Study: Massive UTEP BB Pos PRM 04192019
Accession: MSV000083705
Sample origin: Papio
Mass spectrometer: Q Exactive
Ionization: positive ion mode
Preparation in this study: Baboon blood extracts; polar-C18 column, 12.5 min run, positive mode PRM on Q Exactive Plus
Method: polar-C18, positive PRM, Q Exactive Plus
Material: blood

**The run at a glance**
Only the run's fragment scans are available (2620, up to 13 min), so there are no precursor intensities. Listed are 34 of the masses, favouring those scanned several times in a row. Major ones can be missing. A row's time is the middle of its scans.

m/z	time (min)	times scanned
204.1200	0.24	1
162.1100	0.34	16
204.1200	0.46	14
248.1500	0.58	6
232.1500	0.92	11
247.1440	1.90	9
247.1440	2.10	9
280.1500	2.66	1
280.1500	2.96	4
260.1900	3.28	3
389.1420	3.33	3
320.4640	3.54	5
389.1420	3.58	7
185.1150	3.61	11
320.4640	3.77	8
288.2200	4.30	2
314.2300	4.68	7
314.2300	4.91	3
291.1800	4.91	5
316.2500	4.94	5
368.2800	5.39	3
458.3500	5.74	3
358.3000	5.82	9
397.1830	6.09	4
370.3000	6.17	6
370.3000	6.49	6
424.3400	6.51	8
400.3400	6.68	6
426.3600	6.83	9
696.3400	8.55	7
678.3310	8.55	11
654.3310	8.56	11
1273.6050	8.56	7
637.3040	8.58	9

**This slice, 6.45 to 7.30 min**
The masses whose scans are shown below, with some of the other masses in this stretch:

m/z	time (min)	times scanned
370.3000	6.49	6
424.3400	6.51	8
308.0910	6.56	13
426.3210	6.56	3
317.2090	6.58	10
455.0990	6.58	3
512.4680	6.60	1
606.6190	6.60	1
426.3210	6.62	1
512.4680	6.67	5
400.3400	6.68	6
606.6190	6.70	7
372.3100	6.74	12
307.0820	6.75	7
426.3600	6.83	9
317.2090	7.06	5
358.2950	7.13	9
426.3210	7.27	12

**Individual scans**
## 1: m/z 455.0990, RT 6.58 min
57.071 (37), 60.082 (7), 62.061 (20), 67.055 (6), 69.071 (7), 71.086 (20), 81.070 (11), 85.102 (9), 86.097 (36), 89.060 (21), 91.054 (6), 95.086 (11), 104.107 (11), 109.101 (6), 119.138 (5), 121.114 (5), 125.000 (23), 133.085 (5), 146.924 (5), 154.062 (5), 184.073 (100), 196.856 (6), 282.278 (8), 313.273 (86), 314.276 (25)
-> Small ions: 89.060 C4H9O2+, 86.097 C5H12N+, 71.086 C5H11+, 62.061 C2H8NO+, 57.071 C4H9+.

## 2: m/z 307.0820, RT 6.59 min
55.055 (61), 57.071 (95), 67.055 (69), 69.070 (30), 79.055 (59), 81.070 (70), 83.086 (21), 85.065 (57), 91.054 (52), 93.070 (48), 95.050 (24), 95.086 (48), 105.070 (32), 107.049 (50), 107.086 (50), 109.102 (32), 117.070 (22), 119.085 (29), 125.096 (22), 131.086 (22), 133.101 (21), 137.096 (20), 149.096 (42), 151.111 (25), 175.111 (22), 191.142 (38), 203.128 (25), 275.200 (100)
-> Small ions: 81.070 C6H9+, 79.055 C6H7+, 67.055 C5H7+, 57.071 C4H9+, 55.055 C4H7+.

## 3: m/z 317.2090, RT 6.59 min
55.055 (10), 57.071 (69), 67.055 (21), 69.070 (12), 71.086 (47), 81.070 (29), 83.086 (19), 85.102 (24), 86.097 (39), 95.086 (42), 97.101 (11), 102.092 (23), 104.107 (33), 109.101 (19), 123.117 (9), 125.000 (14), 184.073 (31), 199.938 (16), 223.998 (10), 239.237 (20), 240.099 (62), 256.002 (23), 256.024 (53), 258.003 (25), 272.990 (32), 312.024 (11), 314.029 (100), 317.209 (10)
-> Small ions: 104.107 C5H14NO+, 95.086 C7H11+, 86.097 C5H12N+, 71.086 C5H11+, 57.071 C4H9+.

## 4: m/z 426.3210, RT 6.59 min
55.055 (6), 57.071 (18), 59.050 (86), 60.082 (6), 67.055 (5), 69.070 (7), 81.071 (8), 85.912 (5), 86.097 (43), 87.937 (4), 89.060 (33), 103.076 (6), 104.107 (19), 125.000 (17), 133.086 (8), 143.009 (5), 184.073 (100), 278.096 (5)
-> Small ions: 104.107 C5H14NO+, 89.060 C4H9O2+, 86.097 C5H12N+, 59.050 C3H7O+, 57.071 C4H9+.

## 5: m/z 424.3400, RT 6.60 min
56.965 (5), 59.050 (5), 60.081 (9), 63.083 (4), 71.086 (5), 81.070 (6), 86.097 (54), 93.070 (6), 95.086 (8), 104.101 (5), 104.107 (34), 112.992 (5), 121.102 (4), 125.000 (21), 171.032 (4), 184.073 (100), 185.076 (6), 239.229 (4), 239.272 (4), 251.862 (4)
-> Small ions: 104.107 C5H14NO+, 95.086 C7H11+, 86.097 C5H12N+, 81.070 C6H9+, 60.081 C3H10N+.

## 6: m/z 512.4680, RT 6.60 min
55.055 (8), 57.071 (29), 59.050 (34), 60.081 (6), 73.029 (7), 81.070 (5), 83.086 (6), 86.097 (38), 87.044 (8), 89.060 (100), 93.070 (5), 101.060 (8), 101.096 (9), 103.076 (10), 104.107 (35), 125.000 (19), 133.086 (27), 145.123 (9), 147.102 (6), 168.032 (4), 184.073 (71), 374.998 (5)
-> Small ions: 104.107 C5H14NO+, 89.060 C4H9O2+, 86.097 C5H12N+, 59.050 C3H7O+, 57.071 C4H9+.

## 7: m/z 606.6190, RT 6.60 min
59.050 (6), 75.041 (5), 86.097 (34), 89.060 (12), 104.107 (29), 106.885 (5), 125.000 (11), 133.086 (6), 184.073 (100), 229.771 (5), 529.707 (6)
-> Small ions: 104.107 C5H14NO+, 89.060 C4H9O2+, 86.097 C5H12N+, 59.050 C3H7O+.

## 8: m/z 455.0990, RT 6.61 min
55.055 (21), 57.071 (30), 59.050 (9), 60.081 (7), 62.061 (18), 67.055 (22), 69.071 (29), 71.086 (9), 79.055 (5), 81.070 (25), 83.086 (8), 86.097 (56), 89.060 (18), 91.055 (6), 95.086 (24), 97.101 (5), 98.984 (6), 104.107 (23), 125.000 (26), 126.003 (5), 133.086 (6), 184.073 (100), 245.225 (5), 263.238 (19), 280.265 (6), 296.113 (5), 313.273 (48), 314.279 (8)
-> Small ions: 95.086 C7H11+, 86.097 C5H12N+, 81.070 C6H9+, 69.071 C5H9+, 57.071 C4H9+.

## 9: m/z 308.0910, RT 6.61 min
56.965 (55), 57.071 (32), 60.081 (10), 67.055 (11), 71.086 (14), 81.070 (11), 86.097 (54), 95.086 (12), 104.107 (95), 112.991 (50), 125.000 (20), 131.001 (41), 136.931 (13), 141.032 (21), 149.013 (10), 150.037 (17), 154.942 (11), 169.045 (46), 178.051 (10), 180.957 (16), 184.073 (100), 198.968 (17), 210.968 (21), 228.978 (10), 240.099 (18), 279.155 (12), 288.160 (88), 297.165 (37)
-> Small ions: 104.107 C5H14NO+, 95.086 C7H11+, 86.097 C5H12N+, 71.086 C5H11+, 57.071 C4H9+.

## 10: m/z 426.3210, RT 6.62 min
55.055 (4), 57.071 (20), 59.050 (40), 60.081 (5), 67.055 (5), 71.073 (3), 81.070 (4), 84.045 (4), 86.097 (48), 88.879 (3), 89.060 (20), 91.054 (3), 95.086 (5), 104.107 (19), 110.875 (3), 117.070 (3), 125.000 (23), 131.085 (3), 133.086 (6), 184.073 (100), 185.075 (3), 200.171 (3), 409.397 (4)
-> Small ions: 104.107 C5H14NO+, 89.060 C4H9O2+, 86.097 C5H12N+, 59.050 C3H7O+, 57.071 C4H9+.

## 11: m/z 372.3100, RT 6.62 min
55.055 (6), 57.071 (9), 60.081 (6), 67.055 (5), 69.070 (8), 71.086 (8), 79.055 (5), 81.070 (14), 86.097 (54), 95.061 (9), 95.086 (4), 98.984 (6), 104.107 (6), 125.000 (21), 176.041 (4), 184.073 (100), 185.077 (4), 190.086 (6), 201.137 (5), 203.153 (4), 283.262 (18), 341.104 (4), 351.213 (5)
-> Small ions: 95.061 C5H7N2+, 86.097 C5H12N+, 81.070 C6H9+, 71.086 C5H11+, 57.071 C4H9+.

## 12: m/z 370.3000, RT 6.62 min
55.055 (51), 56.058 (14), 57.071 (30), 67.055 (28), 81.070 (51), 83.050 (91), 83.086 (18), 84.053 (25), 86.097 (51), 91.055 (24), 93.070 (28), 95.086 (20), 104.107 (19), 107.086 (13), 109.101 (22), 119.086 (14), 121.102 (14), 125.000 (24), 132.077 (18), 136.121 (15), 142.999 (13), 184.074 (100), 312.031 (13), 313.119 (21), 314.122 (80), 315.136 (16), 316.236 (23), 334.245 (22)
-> Small ions: 86.097 C5H12N+, 81.070 C6H9+, 67.055 C5H7+, 57.071 C4H9+, 55.055 C4H7+.

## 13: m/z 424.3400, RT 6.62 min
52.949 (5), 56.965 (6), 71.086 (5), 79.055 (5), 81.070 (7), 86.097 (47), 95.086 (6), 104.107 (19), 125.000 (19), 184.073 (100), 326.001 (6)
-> Small ions: 104.107 C5H14NO+, 95.086 C7H11+, 86.097 C5H12N+, 81.070 C6H9+, 79.055 C6H7+.

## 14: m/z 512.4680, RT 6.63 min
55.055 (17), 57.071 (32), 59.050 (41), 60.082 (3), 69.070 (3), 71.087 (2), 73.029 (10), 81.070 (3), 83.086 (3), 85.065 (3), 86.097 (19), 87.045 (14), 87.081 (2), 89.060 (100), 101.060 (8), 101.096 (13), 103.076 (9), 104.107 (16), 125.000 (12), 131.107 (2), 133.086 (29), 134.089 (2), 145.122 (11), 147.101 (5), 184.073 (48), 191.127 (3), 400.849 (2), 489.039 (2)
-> Small ions: 89.060 C4H9O2+, 86.097 C5H12N+, 59.050 C3H7O+, 57.071 C4H9+, 55.055 C4H7+.

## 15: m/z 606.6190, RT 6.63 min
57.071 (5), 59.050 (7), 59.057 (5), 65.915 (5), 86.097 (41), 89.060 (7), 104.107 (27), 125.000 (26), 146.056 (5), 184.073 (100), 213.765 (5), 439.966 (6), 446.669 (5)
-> Small ions: 104.107 C5H14NO+, 89.060 C4H9O2+, 86.097 C5H12N+, 59.050 C3H7O+, 57.071 C4H9+.

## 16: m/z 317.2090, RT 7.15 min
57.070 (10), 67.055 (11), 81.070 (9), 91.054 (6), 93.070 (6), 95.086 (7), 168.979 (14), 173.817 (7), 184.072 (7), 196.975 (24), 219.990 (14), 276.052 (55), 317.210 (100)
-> Ion formula probably C18H30NaO3+.

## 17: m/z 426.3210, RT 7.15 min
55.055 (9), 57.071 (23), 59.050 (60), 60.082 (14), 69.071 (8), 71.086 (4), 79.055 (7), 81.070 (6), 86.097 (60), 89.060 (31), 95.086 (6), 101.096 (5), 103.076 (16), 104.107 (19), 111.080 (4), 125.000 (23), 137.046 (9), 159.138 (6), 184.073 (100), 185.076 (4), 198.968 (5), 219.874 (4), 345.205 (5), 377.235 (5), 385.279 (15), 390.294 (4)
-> Small ions: 104.107 C5H14NO+, 89.060 C4H9O2+, 86.097 C5H12N+, 59.050 C3H7O+, 57.071 C4H9+.

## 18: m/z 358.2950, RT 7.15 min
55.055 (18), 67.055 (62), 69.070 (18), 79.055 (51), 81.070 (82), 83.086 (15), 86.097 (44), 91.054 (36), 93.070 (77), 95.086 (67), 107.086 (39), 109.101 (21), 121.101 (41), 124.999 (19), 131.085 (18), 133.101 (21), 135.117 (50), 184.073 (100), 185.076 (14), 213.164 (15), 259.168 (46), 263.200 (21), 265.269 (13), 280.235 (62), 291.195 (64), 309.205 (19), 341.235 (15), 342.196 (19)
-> Small ions: 95.086 C7H11+, 93.070 C7H9+, 81.070 C6H9+, 79.055 C6H7+, 67.055 C5H7+.

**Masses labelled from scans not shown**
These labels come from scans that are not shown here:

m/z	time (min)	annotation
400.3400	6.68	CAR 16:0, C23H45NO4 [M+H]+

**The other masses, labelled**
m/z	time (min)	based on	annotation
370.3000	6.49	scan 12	unknown
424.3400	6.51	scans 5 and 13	unknown
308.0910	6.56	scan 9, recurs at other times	unknown (perhaps background, or a peak's tail)
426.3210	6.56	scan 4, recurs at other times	unknown (perhaps background, or a peak's tail)
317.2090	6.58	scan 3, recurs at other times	unknown (perhaps background, or a peak's tail)
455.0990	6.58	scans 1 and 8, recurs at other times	unknown (perhaps background, or a peak's tail)
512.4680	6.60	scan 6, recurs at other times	unknown (perhaps background, or a peak's tail)
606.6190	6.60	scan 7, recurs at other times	unknown (perhaps background, or a peak's tail)
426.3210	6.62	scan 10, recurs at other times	unknown (perhaps background, or a peak's tail)
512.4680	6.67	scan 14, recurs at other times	unknown (perhaps background, or a peak's tail)
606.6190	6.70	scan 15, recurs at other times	unknown (perhaps background, or a peak's tail)
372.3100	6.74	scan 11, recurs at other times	unknown (perhaps background, or a peak's tail)
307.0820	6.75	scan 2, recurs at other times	unknown (perhaps background, or a peak's tail)
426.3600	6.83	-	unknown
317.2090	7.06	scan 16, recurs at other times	tentatively C18H30NaO3+ (perhaps background, or a peak's tail)
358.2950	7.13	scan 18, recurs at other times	unknown (perhaps background, or a peak's tail)
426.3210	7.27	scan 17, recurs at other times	unknown (perhaps background, or a peak's tail)